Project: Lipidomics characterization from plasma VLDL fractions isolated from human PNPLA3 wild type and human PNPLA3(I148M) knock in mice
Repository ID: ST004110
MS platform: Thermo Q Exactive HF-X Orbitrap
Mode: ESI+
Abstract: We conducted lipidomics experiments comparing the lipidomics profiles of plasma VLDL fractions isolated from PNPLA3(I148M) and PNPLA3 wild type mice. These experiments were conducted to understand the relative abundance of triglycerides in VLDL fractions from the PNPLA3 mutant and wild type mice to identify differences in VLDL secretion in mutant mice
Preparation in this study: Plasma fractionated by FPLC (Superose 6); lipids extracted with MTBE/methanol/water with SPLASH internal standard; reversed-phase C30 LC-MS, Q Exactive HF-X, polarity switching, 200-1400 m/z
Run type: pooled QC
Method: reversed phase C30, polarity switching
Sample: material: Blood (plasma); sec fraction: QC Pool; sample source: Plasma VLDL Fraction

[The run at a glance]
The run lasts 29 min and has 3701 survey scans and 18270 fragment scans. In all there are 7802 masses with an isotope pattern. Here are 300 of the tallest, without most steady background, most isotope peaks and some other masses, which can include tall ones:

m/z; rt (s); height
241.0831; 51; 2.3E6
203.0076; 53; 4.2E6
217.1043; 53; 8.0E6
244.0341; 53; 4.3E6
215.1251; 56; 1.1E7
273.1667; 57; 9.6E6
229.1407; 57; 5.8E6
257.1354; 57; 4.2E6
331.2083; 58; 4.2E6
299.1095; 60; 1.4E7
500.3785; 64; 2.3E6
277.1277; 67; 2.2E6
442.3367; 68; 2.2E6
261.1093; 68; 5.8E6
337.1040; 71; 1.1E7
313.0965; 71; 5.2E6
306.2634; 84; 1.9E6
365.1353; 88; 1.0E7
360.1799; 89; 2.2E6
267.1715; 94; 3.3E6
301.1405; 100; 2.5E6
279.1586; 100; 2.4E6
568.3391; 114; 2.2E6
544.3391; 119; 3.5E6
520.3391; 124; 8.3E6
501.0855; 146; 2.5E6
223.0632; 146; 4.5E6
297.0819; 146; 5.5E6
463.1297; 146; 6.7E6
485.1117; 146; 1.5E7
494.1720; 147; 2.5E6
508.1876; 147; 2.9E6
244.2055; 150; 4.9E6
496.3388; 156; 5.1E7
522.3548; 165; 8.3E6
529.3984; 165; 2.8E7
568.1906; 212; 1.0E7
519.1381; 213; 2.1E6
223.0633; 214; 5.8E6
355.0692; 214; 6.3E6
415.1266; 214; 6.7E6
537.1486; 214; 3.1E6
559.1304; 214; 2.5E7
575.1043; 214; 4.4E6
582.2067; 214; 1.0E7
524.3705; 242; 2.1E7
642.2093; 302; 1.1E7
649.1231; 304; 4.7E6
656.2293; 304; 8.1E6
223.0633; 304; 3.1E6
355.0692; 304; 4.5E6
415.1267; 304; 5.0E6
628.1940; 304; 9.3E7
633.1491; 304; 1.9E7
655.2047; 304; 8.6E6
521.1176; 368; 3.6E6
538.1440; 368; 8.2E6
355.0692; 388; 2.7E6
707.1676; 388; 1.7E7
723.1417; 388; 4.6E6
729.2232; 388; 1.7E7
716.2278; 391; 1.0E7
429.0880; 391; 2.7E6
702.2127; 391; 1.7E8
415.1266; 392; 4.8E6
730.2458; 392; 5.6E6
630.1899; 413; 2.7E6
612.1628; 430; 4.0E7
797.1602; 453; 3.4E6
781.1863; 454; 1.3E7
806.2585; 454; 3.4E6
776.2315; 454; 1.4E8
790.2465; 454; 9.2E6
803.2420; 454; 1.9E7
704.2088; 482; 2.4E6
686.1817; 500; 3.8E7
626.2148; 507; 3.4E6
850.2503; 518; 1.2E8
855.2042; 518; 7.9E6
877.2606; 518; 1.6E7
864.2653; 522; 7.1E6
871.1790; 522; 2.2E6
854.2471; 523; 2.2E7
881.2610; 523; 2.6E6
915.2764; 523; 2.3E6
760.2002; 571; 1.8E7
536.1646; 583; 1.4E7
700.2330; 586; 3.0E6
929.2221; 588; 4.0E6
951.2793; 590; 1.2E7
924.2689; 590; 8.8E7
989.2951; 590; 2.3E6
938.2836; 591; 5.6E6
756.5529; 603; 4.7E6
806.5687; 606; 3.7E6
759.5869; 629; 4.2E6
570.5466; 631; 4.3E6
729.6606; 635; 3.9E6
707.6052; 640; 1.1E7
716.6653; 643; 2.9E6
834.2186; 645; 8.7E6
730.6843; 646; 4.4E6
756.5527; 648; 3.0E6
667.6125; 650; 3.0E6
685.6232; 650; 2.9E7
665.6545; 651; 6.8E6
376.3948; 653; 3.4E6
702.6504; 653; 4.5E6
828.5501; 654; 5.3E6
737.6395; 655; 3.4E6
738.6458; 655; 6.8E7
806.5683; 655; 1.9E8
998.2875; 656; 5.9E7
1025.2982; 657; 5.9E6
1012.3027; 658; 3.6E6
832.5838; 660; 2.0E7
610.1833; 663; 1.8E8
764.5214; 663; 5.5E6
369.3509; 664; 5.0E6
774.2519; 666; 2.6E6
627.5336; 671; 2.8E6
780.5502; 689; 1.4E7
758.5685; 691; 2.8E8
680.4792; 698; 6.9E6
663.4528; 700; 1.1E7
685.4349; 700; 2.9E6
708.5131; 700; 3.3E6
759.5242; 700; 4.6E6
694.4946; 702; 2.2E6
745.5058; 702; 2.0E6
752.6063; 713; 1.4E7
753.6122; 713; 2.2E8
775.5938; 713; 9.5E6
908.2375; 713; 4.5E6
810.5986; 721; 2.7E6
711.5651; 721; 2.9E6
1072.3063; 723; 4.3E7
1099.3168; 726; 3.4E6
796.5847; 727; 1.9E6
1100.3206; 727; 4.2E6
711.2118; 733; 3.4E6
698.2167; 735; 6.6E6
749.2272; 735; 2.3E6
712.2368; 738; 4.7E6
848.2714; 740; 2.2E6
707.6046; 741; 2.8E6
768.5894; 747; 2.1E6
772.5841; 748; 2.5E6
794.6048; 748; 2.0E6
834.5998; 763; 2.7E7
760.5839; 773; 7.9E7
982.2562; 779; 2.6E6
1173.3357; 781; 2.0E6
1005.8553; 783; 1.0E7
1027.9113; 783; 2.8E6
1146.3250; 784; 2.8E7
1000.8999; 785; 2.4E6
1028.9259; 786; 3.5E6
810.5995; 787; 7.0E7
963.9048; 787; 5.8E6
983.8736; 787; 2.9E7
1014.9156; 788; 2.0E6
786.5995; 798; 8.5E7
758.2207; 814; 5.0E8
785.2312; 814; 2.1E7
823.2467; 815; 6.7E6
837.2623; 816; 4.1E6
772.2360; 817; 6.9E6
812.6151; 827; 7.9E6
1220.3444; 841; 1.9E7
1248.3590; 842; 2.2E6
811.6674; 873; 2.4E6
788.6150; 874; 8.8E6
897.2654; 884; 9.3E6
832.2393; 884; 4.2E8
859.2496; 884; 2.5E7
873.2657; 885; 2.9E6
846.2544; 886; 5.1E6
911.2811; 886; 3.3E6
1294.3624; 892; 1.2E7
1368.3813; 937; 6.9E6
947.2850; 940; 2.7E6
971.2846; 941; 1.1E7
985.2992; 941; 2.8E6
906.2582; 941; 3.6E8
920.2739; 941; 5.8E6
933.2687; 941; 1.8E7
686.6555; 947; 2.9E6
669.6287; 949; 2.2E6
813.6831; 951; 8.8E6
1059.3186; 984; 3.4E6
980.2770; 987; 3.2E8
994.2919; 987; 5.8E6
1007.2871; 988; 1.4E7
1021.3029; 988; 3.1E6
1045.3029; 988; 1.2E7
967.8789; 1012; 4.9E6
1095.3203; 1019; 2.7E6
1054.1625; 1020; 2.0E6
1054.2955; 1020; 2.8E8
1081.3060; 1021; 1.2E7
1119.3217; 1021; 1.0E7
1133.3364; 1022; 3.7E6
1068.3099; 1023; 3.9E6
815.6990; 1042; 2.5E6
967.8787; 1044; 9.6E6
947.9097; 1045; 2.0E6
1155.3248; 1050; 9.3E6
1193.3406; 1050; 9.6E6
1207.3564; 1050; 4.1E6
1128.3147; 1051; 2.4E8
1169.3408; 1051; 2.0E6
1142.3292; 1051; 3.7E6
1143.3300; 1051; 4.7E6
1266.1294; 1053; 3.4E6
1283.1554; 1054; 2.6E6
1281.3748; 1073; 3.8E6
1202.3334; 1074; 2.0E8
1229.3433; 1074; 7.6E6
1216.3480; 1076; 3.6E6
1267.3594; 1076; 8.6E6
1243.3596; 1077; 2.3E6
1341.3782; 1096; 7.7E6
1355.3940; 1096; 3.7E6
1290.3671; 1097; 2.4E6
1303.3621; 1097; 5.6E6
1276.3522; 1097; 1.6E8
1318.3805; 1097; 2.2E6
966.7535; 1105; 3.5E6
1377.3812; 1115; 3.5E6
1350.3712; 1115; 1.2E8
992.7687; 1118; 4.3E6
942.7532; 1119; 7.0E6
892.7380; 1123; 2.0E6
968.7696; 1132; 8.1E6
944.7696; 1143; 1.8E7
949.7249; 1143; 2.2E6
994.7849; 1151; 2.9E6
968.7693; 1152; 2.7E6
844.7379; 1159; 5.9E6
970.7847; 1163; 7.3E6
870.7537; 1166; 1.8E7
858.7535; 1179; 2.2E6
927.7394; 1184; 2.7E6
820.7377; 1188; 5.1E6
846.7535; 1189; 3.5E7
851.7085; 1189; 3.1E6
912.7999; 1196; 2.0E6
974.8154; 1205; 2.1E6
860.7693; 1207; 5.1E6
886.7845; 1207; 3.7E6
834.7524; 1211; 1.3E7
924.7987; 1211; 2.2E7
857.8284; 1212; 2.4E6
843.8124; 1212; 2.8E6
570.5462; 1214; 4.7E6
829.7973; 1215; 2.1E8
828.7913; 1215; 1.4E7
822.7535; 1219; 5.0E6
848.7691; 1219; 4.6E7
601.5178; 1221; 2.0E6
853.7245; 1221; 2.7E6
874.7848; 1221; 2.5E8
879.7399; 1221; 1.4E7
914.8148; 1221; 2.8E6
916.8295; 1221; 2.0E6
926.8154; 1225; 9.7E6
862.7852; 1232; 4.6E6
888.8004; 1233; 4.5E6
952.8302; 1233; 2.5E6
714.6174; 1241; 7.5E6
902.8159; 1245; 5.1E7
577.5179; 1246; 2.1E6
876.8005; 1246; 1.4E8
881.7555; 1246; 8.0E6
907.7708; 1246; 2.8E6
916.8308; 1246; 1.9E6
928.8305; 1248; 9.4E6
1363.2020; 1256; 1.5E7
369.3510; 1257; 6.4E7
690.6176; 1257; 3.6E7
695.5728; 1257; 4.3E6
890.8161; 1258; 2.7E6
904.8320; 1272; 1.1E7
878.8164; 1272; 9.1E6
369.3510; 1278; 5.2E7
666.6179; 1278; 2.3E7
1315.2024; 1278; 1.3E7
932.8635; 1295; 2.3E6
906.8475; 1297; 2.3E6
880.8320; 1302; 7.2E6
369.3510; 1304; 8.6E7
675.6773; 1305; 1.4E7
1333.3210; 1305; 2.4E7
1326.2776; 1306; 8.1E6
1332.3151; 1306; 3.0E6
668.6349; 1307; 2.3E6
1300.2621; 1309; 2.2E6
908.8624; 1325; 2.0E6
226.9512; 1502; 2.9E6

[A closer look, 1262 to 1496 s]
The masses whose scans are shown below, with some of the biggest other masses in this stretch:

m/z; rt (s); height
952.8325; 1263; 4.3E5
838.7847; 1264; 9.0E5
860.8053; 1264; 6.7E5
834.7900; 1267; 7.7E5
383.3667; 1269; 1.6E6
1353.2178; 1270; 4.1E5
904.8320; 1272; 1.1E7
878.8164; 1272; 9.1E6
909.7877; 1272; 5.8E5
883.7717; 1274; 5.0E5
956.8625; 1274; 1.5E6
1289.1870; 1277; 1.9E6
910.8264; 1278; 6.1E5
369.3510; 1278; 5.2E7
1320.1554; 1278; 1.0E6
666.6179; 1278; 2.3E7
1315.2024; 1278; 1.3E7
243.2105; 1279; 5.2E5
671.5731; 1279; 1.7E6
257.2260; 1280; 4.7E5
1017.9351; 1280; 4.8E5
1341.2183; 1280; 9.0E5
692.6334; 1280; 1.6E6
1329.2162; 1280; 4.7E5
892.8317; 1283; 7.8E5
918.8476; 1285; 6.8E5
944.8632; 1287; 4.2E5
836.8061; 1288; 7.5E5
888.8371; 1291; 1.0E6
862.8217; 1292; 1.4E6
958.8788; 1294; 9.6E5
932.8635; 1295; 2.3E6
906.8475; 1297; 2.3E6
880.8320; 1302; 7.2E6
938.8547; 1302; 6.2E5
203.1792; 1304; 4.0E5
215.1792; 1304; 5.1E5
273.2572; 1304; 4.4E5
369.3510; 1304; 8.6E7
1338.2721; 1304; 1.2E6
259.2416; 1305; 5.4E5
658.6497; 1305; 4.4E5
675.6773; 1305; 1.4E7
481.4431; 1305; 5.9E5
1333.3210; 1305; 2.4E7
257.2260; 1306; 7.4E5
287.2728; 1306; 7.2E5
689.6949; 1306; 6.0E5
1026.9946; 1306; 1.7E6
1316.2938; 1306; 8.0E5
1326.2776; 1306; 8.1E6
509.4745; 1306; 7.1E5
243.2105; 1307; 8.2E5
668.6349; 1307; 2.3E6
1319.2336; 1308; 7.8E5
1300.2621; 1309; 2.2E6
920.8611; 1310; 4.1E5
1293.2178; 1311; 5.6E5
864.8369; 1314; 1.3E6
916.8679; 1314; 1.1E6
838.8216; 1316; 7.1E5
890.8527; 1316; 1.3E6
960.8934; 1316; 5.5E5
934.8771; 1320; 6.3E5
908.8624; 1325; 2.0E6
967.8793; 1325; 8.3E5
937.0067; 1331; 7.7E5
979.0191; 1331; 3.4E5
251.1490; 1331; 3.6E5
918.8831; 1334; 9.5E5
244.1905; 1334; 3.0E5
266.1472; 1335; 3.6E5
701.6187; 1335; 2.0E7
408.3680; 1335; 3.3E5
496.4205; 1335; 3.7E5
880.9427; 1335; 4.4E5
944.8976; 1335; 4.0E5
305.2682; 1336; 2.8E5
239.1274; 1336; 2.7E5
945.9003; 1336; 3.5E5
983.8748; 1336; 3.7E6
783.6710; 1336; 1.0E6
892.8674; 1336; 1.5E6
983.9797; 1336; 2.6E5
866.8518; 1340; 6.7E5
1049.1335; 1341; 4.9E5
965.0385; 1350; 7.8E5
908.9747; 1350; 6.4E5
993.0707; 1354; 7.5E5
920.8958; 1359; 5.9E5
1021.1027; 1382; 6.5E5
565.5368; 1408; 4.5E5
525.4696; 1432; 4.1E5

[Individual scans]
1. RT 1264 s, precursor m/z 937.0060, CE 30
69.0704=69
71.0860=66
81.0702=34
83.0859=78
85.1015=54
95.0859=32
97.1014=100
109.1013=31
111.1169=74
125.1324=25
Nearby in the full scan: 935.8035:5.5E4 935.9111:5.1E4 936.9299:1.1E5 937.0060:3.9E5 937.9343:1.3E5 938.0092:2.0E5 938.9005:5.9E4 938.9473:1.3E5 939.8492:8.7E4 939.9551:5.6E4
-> Small ions: 125.1324 C9H17+, 111.1169 C8H15+, 109.1013 C8H13+, 97.1014 C7H13+, 95.0859 C7H11+, 85.1015 C6H13+, 83.0859 C6H11+, 81.0702 C6H9+, 71.0860 C5H11+, 69.0704 C5H9+. No confident formula. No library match.

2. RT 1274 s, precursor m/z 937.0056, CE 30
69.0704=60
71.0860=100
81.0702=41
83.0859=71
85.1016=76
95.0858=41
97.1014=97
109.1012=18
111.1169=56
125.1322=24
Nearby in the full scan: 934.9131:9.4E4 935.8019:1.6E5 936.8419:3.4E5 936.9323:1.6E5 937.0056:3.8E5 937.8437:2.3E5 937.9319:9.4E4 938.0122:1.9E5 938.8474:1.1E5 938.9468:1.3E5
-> Small ions: 125.1322 C9H17+, 111.1169 C8H15+, 109.1012 C8H13+, 97.1014 C7H13+, 95.0858 C7H11+, 85.1016 C6H13+, 83.0859 C6H11+, 81.0702 C6H9+, 71.0860 C5H11+, 69.0704 C5H9+. No confident formula. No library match. The spectrum may be mixed.

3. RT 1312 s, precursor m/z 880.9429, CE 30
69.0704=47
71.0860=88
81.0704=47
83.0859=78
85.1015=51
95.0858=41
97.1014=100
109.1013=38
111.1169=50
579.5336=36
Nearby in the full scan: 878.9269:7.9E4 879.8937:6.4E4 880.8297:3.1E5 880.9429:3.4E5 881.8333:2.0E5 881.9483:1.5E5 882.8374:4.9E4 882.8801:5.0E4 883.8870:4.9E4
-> Small ions: 111.1169 C8H15+, 109.1013 C8H13+, 97.1014 C7H13+, 95.0858 C7H11+, 85.1015 C6H13+, 83.0859 C6H11+, 81.0704 C6H9+, 71.0860 C5H11+, 69.0704 C5H9+. No confident formula. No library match.

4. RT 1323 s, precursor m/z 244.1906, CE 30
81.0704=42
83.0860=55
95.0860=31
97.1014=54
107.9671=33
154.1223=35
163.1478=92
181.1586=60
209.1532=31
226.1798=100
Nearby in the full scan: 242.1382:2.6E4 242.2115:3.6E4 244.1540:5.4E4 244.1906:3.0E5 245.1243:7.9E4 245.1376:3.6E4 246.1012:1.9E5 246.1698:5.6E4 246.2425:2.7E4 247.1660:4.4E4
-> C13H26NO3+; most likely C13H25NO3 as [M+H]+. No structure assigned. Estimated probability 0.91.
Structure candidates for C13H25NO3 [M+H]+, most likely first: 12-formamidododecanoic acid, O=CNCCCCCCCCCCCC(=O)O, p=0.09; N-Undecanoylglycine, CCCCCCCCCCC(=O)NCC(=O)O, p=0.09; 13-amino-13-oxotridecanoic acid, NC(=O)CCCCCCCCCCCC(=O)O (in silico), p=0.03; none of these, p=0.79
Fragment ions: m/z 226.1798 C13H24NO2+ (H2O lost); m/z 209.1532 C13H21O2+ (H2O + NH3 lost); m/z 181.1586 C12H21O+ (CH5NO2 lost); m/z 163.1478 C12H19+; m/z 154.1223 C9H16NO+ (C4H10O2 lost); m/z 97.1014 C7H13+; m/z 95.0860 C7H11+; m/z 83.0860 C6H11+; m/z 81.0704 C6H9+

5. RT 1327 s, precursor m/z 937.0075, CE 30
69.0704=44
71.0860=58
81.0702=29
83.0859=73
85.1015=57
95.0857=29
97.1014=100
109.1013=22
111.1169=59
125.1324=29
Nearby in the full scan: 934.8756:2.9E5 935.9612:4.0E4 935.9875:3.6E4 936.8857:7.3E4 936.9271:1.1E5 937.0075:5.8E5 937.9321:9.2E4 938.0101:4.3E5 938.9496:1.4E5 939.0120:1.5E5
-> Small ions: 125.1324 C9H17+, 111.1169 C8H15+, 109.1013 C8H13+, 97.1014 C7H13+, 95.0857 C7H11+, 85.1015 C6H13+, 83.0859 C6H11+, 81.0702 C6H9+, 71.0860 C5H11+, 69.0704 C5H9+. No confident formula. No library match.

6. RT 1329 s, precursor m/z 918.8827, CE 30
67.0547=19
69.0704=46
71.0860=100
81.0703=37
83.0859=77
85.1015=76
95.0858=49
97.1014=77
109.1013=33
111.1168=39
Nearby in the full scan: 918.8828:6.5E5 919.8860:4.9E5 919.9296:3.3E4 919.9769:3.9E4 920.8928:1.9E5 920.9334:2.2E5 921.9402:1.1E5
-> Best ion formula, uncertain: C59H116NO5+.
Fragment ions: m/z 111.1168 C8H15+; m/z 109.1013 C8H13+; m/z 97.1014 C7H13+; m/z 95.0858 C7H11+; m/z 85.1015 C6H13+; m/z 83.0859 C6H11+; m/z 81.0703 C6H9+; m/z 71.0860 C5H11+; m/z 69.0704 C5H9+; m/z 67.0547 C5H7+

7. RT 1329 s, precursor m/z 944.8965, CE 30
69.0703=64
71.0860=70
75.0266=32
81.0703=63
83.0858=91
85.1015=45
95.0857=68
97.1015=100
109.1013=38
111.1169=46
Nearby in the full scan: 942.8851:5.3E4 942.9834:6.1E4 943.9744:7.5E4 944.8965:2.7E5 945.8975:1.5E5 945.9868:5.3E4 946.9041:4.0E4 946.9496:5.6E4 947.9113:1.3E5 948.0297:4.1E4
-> Best ion formula, uncertain: C61H118NO5+.
Fragment ions: m/z 111.1169 C8H15+; m/z 109.1013 C8H13+; m/z 97.1015 C7H13+; m/z 95.0857 C7H11+; m/z 85.1015 C6H13+; m/z 83.0858 C6H11+; m/z 81.0703 C6H9+; m/z 71.0860 C5H11+; m/z 69.0703 C5H9+

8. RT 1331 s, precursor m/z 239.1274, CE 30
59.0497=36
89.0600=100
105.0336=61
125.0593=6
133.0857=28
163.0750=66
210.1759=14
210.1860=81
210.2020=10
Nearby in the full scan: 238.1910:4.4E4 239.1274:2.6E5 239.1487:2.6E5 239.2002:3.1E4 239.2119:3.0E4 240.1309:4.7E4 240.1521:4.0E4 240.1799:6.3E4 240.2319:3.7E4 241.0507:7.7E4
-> C13H19O4+; most likely C13H18O4 as [M+H]+. No structure assigned. Estimated probability 0.92. Likely class: Benzene and substituted derivatives.
Fragment ions: m/z 163.0750 C10H11O2+ (C3H8O2 lost); m/z 133.0857 C6H13O3+; m/z 125.0593 C7H9O2+; m/z 105.0336 C7H5O+; m/z 89.0600 C4H9O2+; m/z 59.0497 C3H7O+

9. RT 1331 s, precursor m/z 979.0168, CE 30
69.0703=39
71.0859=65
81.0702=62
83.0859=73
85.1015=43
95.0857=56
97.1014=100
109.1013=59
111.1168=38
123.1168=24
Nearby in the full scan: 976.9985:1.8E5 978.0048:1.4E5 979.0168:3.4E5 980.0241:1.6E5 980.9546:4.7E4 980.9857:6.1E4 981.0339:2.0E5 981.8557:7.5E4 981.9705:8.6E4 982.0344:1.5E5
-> Small ions: 123.1168 C9H15+, 111.1168 C8H15+, 109.1013 C8H13+, 97.1014 C7H13+, 95.0857 C7H11+, 85.1015 C6H13+, 83.0859 C6H11+, 81.0702 C6H9+, 71.0859 C5H11+, 69.0703 C5H9+. No confident formula. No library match.

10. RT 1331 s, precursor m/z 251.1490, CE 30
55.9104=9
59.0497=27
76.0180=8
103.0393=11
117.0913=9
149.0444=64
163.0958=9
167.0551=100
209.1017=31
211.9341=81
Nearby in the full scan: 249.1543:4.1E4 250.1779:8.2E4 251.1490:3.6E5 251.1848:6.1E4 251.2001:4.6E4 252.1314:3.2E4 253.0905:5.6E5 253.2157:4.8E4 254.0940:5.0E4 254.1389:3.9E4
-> Likely siloxane background ion. Estimated probability 0.95.

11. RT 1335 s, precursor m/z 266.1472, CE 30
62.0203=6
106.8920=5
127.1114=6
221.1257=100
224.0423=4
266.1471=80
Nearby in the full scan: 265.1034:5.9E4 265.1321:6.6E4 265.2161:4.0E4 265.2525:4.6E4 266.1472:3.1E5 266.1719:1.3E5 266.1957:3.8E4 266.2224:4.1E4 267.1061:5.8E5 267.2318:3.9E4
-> Best ion formula, uncertain: C11H21N3NaO3+. Estimated probability 0.85. Likely class: Carboxylic acids and derivatives.
Fragment ions: m/z 266.1471 C11H21N3NaO3+ precursor; m/z 221.1257 C10H18N2NaO2+ (CH3NO lost); m/z 127.1114 C8H15O+

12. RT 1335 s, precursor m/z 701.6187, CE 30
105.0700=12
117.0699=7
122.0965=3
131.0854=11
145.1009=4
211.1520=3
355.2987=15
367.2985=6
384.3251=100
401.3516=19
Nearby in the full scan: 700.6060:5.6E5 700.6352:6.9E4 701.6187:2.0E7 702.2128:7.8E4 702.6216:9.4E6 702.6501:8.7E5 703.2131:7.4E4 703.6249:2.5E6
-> Best ion formula, uncertain: C44H81N2O4+.

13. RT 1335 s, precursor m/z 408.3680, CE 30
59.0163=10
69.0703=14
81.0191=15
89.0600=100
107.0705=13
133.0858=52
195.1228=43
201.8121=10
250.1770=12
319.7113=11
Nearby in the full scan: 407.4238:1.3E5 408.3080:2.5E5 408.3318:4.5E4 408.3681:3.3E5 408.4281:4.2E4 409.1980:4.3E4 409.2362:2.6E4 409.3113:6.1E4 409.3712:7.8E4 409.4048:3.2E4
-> C22H50NO5+; most likely C22H46O5 as [M+NH4]+. No structure assigned. Estimated probability 0.79. Likely class: Organooxygen compounds. A better scan would help confirm this. The spectrum may be mixed.
Structure candidates for C22H46O5 [M+NH4]+, most likely first: 2-[2-[2-(2-tetradecoxyethoxy)ethoxy]ethoxy]ethanol, CCCCCCCCCCCCCCOCCOCCOCCOCCO, p=0.24; none of these, p=0.76
Fragment ions: m/z 195.1228 C8H19O5+; m/z 107.0705 C4H11O3+; m/z 69.0703 C5H9+

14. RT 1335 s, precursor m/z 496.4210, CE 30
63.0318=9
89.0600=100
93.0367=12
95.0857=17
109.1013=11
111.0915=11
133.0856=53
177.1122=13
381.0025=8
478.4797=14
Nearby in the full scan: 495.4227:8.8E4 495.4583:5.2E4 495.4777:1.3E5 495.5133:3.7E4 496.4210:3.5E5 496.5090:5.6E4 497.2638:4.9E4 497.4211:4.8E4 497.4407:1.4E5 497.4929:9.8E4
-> Tentatively 3,6,9,12,15,18-Hexaoxadotriacontan-1-ol, CCCCCCCCCCCCCCOCCOCCOCCOCCOCCOCCO or a related isomer (C26H54O7, [M+NH4]+). Estimated probability 0.51. Likely class: Organooxygen compounds.
Structure candidates for C26H54O7 [M+NH4]+, most likely first: 3,6,9,12,15,18-Hexaoxadotriacontan-1-ol, CCCCCCCCCCCCCCOCCOCCOCCOCCOCCOCCO, p=0.27; none of these, p=0.73
Fragment ions: m/z 109.1013 C8H13+; m/z 95.0857 C7H11+

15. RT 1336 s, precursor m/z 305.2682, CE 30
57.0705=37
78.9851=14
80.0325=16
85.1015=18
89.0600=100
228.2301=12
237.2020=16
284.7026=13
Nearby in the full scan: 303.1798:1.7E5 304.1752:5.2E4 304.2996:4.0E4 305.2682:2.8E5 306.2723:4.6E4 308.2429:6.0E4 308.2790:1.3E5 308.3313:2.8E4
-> Tentatively 2-[2-(2-undecoxyethoxy)ethoxy]ethanol, CCCCCCCCCCCOCCOCCOCCO or a related isomer (C17H36O4, [M+H]+). Estimated probability 0.51. Likely class: Organooxygen compounds.
Structure candidates for C17H36O4 [M+H]+, most likely first: 2-[2-(2-undecoxyethoxy)ethoxy]ethanol, CCCCCCCCCCCOCCOCCOCCO, p=0.29; none of these, p=0.71
Fragment ions: m/z 85.1015 C6H13+; m/z 57.0705 C4H9+

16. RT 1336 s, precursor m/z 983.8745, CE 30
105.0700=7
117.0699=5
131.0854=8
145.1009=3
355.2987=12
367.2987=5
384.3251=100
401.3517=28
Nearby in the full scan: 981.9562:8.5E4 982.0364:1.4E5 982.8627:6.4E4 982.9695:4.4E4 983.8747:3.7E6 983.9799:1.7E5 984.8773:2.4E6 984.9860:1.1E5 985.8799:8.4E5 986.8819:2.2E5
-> Small ions: 131.0854 C10H11+, 105.0700 C8H9+. No confident formula. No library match.

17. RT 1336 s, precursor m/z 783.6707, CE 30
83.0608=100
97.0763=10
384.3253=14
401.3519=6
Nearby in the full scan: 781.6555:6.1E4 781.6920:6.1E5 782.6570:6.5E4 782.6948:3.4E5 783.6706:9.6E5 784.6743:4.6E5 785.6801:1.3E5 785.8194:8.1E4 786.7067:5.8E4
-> Small ions: 97.0763 C5H9N2+, 83.0608 C4H7N2+. No confident formula. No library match.

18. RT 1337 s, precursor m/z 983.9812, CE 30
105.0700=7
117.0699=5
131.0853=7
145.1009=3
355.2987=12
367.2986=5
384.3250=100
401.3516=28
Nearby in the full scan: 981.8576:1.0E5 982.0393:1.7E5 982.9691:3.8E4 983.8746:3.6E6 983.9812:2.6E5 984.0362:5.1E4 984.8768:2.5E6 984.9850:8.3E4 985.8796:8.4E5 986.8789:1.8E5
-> Small ions: 131.0853 C10H11+, 117.0699 C9H9+, 105.0700 C8H9+. No confident formula. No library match. The spectrum may be mixed.

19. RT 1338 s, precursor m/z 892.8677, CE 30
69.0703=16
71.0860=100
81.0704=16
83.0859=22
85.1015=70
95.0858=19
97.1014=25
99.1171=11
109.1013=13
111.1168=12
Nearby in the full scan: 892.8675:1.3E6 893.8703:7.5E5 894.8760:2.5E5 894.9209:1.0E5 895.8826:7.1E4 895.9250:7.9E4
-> Best ion formula, uncertain: C57H114NO5+.
Fragment ions: m/z 111.1168 C8H15+; m/z 109.1013 C8H13+; m/z 99.1171 C7H15+; m/z 97.1014 C7H13+; m/z 95.0858 C7H11+; m/z 85.1015 C6H13+; m/z 83.0859 C6H11+; m/z 81.0704 C6H9+; m/z 71.0860 C5H11+; m/z 69.0703 C5H9+

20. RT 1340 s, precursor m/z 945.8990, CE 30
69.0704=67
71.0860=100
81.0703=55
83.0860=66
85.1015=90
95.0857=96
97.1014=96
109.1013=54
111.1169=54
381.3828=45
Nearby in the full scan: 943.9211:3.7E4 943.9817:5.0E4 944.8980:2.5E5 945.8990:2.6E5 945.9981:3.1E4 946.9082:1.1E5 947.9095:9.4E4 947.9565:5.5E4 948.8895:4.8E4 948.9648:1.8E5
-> Small ions: 111.1169 C8H15+, 109.1013 C8H13+, 97.1014 C7H13+, 95.0857 C7H11+, 85.1015 C6H13+, 83.0860 C6H11+, 81.0703 C6H9+, 71.0860 C5H11+, 69.0704 C5H9+. No confident formula. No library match.

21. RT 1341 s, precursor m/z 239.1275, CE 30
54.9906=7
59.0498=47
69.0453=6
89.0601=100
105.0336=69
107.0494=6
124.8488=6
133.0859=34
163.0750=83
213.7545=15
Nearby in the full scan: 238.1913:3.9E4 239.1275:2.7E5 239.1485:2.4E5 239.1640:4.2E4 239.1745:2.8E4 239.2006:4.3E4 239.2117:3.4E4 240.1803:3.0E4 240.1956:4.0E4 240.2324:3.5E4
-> C13H19O4+; most likely C13H18O4 as [M+H]+. No structure assigned. Estimated probability 0.93.
Structure candidates for C13H18O4 [M+H]+, most likely first: 2-[2-(2-methoxyethoxy)ethoxy]-1-phenylethanone, COCCOCCOCC(=O)c1ccccc1, p=0.14; 1-(2-hydroxypropoxy)propan-2-yl benzoate, CC(O)COCC(C)OC(=O)c1ccccc1, p=0.09; none of these, p=0.77
Fragment ions: m/z 163.0750 C10H11O2+ (C3H8O2 lost); m/z 133.0859 C6H13O3+; m/z 107.0494 C7H7O+; m/z 105.0336 C7H5O+; m/z 89.0601 C4H9O2+; m/z 59.0498 C3H7O+

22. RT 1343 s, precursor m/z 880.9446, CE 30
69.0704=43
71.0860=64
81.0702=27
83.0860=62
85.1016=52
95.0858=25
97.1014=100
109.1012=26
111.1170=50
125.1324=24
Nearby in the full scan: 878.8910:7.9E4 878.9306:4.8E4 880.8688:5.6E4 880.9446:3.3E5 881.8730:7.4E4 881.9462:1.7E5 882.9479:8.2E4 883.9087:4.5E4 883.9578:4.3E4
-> Small ions: 125.1324 C9H17+, 111.1170 C8H15+, 109.1012 C8H13+, 97.1014 C7H13+, 95.0858 C7H11+, 85.1016 C6H13+, 83.0860 C6H11+, 81.0702 C6H9+, 71.0860 C5H11+, 69.0704 C5H9+. No confident formula. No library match.

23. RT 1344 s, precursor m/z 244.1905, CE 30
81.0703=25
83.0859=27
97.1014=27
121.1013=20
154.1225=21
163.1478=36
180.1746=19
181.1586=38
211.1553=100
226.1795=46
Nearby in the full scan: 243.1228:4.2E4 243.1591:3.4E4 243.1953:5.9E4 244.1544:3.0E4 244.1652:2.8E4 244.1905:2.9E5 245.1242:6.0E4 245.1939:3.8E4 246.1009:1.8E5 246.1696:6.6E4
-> C13H26NO3+; most likely C13H25NO3 as [M+H]+. No structure assigned. Estimated probability 0.89.
Structure candidates for C13H25NO3 [M+H]+, most likely first: 12-formamidododecanoic acid, O=CNCCCCCCCCCCCC(=O)O, p=0.08; N-Undecanoylglycine, CCCCCCCCCCC(=O)NCC(=O)O, p=0.08; 13-amino-13-oxotridecanoic acid, NC(=O)CCCCCCCCCCCC(=O)O (in silico), p=0.03; none of these, p=0.81
Fragment ions: m/z 226.1795 C13H24NO2+ (H2O lost); m/z 181.1586 C12H21O+ (CH5NO2 lost); m/z 180.1746 C12H22N+ (CH2O2 + H2O lost); m/z 163.1478 C12H19+; m/z 154.1225 C9H16NO+ (C4H10O2 lost); m/z 121.1013 C9H13+; m/z 97.1014 C7H13+; m/z 83.0859 C6H11+; m/z 81.0703 C6H9+

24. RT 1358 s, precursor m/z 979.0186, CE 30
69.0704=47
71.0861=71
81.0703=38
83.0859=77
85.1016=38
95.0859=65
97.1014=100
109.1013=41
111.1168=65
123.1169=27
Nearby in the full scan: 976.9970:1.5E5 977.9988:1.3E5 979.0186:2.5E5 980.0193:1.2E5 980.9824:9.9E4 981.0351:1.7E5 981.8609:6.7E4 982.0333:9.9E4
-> Small ions: 123.1169 C9H15+, 111.1168 C8H15+, 109.1013 C8H13+, 97.1014 C7H13+, 95.0859 C7H11+, 85.1016 C6H13+, 83.0859 C6H11+, 81.0703 C6H9+, 71.0861 C5H11+, 69.0704 C5H9+. No confident formula. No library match.

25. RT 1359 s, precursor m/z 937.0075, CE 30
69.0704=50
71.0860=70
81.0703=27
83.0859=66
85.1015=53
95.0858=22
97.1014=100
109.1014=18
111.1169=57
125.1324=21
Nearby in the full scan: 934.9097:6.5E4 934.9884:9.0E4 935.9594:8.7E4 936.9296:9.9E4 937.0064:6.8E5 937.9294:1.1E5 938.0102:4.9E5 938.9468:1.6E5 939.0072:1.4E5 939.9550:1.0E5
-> Small ions: 125.1324 C9H17+, 111.1169 C8H15+, 109.1014 C8H13+, 97.1014 C7H13+, 95.0858 C7H11+, 85.1015 C6H13+, 83.0859 C6H11+, 81.0703 C6H9+, 71.0860 C5H11+, 69.0704 C5H9+. No confident formula. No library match.

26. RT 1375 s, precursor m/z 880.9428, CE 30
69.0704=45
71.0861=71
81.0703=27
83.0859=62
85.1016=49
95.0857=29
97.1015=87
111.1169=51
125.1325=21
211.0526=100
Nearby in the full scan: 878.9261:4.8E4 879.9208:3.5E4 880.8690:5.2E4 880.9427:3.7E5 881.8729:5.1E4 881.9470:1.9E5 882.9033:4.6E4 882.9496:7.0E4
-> Small ions: 125.1325 C9H17+, 111.1169 C8H15+, 97.1015 C7H13+, 95.0857 C7H11+, 85.1016 C6H13+, 83.0859 C6H11+, 81.0703 C6H9+, 71.0861 C5H11+, 69.0704 C5H9+. No confident formula. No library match.

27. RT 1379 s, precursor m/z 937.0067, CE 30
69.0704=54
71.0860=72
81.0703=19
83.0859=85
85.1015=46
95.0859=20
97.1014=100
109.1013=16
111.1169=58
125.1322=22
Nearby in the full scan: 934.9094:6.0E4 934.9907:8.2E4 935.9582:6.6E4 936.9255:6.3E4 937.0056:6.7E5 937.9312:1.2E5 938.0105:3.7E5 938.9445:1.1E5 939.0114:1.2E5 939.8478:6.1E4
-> Small ions: 125.1322 C9H17+, 111.1169 C8H15+, 109.1013 C8H13+, 97.1014 C7H13+, 95.0859 C7H11+, 85.1015 C6H13+, 83.0859 C6H11+, 81.0703 C6H9+, 71.0860 C5H11+, 69.0704 C5H9+. No confident formula. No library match.

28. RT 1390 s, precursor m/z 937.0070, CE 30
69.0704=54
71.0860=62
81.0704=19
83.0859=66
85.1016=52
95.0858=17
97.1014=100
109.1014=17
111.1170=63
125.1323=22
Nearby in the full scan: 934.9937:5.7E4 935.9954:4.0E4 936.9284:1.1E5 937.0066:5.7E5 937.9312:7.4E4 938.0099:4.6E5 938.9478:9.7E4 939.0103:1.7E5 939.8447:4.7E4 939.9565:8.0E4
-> Small ions: 125.1323 C9H17+, 111.1170 C8H15+, 109.1014 C8H13+, 97.1014 C7H13+, 95.0858 C7H11+, 85.1016 C6H13+, 83.0859 C6H11+, 81.0704 C6H9+, 71.0860 C5H11+, 69.0704 C5H9+. No confident formula. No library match.

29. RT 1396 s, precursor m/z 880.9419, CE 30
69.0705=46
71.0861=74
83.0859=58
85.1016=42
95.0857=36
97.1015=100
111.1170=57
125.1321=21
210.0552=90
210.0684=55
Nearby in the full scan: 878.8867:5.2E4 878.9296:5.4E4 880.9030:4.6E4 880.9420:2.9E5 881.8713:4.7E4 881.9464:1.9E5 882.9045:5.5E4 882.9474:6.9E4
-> Small ions: 111.1170 C8H15+, 97.1015 C7H13+, 95.0857 C7H11+, 85.1016 C6H13+, 83.0859 C6H11+, 71.0861 C5H11+. No confident formula. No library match.

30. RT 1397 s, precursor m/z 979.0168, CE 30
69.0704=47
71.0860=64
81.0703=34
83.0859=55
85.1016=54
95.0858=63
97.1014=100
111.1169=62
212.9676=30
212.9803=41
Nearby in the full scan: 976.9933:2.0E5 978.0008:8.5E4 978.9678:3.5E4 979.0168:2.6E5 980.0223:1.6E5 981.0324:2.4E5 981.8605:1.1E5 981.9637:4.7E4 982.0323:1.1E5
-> Small ions: 111.1169 C8H15+, 97.1014 C7H13+, 95.0858 C7H11+, 85.1016 C6H13+, 83.0859 C6H11+, 81.0703 C6H9+, 71.0860 C5H11+, 69.0704 C5H9+. No confident formula. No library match.

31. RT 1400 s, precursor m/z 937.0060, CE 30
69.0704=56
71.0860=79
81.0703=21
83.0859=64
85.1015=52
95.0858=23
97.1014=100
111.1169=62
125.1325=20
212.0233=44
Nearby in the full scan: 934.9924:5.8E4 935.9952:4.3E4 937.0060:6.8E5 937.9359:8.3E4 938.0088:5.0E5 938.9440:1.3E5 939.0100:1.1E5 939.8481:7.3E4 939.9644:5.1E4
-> Small ions: 125.1325 C9H17+, 111.1169 C8H15+, 97.1014 C7H13+, 95.0858 C7H11+, 85.1015 C6H13+, 83.0859 C6H11+, 81.0703 C6H9+, 71.0860 C5H11+, 69.0704 C5H9+. No confident formula. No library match.

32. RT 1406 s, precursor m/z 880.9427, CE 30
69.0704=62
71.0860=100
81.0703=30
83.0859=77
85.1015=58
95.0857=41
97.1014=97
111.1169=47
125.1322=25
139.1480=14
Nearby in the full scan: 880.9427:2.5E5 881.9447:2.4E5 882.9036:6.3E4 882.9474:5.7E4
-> Small ions: 139.1480 C10H19+, 125.1322 C9H17+, 111.1169 C8H15+, 97.1014 C7H13+, 95.0857 C7H11+, 85.1015 C6H13+, 83.0859 C6H11+, 81.0703 C6H9+, 71.0860 C5H11+, 69.0704 C5H9+. No confident formula. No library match.

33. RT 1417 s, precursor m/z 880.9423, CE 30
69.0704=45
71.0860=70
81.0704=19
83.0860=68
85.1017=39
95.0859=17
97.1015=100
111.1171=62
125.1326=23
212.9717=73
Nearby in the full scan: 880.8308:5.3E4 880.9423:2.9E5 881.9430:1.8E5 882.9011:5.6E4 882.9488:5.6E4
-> Small ions: 125.1326 C9H17+, 111.1171 C8H15+, 97.1015 C7H13+, 95.0859 C7H11+, 85.1017 C6H13+, 83.0860 C6H11+, 81.0704 C6H9+, 71.0860 C5H11+, 69.0704 C5H9+. No confident formula. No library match.

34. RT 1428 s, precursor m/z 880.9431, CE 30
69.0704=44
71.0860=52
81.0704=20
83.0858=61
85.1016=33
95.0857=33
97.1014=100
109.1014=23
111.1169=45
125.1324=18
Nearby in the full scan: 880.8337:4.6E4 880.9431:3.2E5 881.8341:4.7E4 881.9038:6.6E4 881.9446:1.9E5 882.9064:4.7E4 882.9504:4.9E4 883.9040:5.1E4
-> Small ions: 125.1324 C9H17+, 111.1169 C8H15+, 109.1014 C8H13+, 97.1014 C7H13+, 95.0857 C7H11+, 85.1016 C6H13+, 83.0858 C6H11+, 81.0704 C6H9+, 71.0860 C5H11+, 69.0704 C5H9+. No confident formula. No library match.

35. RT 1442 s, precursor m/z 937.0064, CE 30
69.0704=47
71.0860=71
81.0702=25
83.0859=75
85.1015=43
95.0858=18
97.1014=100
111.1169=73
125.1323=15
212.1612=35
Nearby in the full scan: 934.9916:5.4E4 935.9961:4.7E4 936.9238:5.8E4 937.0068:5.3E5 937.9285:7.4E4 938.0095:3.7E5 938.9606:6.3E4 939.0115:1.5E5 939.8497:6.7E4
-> Small ions: 125.1323 C9H17+, 111.1169 C8H15+, 97.1014 C7H13+, 95.0858 C7H11+, 85.1015 C6H13+, 83.0859 C6H11+, 81.0702 C6H9+, 71.0860 C5H11+, 69.0704 C5H9+. No confident formula. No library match.

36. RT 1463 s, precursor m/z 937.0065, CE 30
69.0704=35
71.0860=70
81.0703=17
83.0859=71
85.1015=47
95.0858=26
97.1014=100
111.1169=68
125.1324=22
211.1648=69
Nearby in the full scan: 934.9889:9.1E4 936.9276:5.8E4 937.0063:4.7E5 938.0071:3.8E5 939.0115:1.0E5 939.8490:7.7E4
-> Small ions: 125.1324 C9H17+, 111.1169 C8H15+, 97.1014 C7H13+, 95.0858 C7H11+, 85.1015 C6H13+, 83.0859 C6H11+, 81.0703 C6H9+, 71.0860 C5H11+, 69.0704 C5H9+. No confident formula. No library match.

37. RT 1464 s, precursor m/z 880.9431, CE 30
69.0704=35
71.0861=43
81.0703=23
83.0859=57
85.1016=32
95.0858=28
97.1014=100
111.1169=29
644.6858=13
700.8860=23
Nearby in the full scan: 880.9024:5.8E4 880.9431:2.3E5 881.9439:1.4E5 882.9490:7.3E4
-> Small ions: 111.1169 C8H15+, 97.1014 C7H13+, 95.0858 C7H11+, 85.1016 C6H13+, 83.0859 C6H11+, 81.0703 C6H9+, 71.0861 C5H11+, 69.0704 C5H9+. No confident formula. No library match.

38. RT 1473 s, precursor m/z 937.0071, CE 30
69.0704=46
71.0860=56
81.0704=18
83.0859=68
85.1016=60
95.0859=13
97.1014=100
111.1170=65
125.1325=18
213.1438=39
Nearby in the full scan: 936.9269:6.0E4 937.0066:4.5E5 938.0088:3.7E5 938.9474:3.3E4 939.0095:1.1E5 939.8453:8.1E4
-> Small ions: 125.1325 C9H17+, 111.1170 C8H15+, 97.1014 C7H13+, 95.0859 C7H11+, 85.1016 C6H13+, 83.0859 C6H11+, 81.0704 C6H9+, 71.0860 C5H11+, 69.0704 C5H9+. No confident formula. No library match.

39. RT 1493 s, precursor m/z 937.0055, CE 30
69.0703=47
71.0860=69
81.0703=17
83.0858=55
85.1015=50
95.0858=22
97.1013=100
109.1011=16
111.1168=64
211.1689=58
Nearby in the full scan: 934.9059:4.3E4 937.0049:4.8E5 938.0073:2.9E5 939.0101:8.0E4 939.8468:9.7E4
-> Small ions: 111.1168 C8H15+, 109.1011 C8H13+, 97.1013 C7H13+, 95.0858 C7H11+, 85.1015 C6H13+, 83.0858 C6H11+, 81.0703 C6H9+, 71.0860 C5H11+, 69.0703 C5H9+. No confident formula. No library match.

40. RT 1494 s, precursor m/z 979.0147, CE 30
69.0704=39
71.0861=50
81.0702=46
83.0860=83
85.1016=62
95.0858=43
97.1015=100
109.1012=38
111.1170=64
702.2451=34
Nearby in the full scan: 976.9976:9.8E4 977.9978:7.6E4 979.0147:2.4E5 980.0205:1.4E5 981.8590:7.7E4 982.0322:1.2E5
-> Small ions: 111.1170 C8H15+, 109.1012 C8H13+, 97.1015 C7H13+, 95.0858 C7H11+, 85.1016 C6H13+, 83.0860 C6H11+, 81.0702 C6H9+, 71.0861 C5H11+, 69.0704 C5H9+. No confident formula. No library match.

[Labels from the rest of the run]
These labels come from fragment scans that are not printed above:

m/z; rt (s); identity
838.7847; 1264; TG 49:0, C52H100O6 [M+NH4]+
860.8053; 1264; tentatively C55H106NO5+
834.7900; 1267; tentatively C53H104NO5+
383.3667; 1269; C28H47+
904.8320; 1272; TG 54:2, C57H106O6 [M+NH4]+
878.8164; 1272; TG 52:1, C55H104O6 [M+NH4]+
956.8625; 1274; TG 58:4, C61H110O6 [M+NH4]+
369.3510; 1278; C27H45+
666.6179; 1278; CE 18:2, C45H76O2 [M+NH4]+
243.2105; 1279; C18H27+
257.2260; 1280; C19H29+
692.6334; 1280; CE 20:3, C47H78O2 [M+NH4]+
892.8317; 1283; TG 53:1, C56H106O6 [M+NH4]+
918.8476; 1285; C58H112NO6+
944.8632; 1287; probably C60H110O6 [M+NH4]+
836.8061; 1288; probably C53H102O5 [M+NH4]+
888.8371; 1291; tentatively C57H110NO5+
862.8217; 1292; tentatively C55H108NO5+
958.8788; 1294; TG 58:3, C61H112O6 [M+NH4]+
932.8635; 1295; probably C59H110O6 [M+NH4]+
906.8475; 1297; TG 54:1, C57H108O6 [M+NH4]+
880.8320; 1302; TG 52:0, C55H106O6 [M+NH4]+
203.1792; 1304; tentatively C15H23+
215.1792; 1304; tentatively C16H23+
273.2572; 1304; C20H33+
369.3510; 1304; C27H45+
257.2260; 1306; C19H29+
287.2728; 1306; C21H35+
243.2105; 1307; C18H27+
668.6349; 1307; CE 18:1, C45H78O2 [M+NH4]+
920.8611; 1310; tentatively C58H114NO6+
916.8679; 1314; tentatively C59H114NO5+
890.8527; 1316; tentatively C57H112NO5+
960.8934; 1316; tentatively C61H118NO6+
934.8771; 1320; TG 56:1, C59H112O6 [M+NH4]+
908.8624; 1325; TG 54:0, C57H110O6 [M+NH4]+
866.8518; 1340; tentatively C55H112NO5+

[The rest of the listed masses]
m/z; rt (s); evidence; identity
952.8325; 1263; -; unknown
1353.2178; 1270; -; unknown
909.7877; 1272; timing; probably [M+Na]+ of the molecule that gives 904.8320 (TG 54:2)
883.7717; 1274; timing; probably [M+Na]+ of the molecule that gives 878.8164 (TG 52:1)
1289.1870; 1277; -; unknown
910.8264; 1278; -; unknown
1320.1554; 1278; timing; probably [2M+Na]+ of the molecule that gives 666.6179 (CE 18:2)
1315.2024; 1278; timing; probably [2M+NH4]+ of the molecule that gives 666.6179 (CE 18:2)
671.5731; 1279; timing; probably [M+Na]+ of the molecule that gives 666.6179 (CE 18:2)
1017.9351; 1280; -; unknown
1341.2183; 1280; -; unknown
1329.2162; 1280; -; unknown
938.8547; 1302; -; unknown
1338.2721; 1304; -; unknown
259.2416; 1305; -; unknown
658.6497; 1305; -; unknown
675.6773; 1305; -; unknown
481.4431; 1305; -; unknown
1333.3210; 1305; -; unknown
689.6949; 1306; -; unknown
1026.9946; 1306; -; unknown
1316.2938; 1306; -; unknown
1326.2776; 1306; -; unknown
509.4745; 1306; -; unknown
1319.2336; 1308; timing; probably [2M+NH4]+ of the molecule that gives 668.6349 (CE 18:1)
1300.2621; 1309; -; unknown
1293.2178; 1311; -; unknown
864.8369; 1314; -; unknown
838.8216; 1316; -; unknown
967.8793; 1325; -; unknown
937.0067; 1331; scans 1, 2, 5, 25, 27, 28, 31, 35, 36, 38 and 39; unknown
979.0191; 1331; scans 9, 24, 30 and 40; unknown
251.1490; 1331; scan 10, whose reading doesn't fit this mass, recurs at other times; unknown (perhaps background, or a peak's tail)
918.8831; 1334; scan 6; tentatively C59H116NO5+
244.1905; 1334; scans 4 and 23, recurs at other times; probably C13H25NO3 [M+H]+ (perhaps background, or a peak's tail)
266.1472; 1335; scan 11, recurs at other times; tentatively C11H21N3NaO3+ (perhaps background, or a peak's tail)
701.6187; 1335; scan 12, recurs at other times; tentatively C44H81N2O4+ (perhaps background, or a peak's tail)
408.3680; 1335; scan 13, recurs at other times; probably C22H46O5 [M+NH4]+ (the spectrum may be mixed) (perhaps background, or a peak's tail)
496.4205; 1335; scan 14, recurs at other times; tentatively 3,6,9,12,15,18-Hexaoxadotriacontan-1-ol or an isomer, C26H54O7 [M+NH4]+, usually a lab contaminant (perhaps background, or a peak's tail)
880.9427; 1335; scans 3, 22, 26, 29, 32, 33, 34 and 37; unknown
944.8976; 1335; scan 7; tentatively C61H118NO5+
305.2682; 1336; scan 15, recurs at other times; tentatively 2-[2-(2-undecoxyethoxy)ethoxy]ethanol or an isomer, C17H36O4 [M+H]+, usually a lab contaminant (perhaps background, or a peak's tail)
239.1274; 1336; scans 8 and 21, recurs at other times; probably C13H18O4 [M+H]+ (perhaps background, or a peak's tail)
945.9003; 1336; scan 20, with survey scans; probably an isotope peak of 944.8976
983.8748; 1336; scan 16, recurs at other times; unknown (perhaps background, or a peak's tail)
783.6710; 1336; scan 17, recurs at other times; unknown (perhaps background, or a peak's tail)
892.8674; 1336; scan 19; tentatively C57H114NO5+
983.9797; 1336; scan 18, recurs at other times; unknown (perhaps background, or a peak's tail)
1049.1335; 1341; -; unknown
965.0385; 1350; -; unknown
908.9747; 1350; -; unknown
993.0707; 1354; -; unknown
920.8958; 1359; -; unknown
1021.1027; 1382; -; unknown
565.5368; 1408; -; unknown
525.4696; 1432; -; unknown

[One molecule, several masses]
- At 1272 s, 2 masses probably come from one molecule, TG 54:2 (C57H106O6): 904.8320 [M+NH4]+ and 909.7877 [M+Na]+.
- At 1272 s, 2 masses probably come from one molecule, TG 52:1 (C55H104O6): 878.8164 [M+NH4]+ and 883.7717 [M+Na]+.
- At 1278 s, 4 masses probably come from one molecule, CE 18:2 (C45H76O2): 666.6179 [M+NH4]+, 671.5731 [M+Na]+, 1320.1554 [2M+Na]+ and 1315.2024 [2M+NH4]+.
- At 1307 s, 2 masses probably come from one molecule, CE 18:1 (C45H78O2): 668.6349 [M+NH4]+ and 1319.2336 [2M+NH4]+.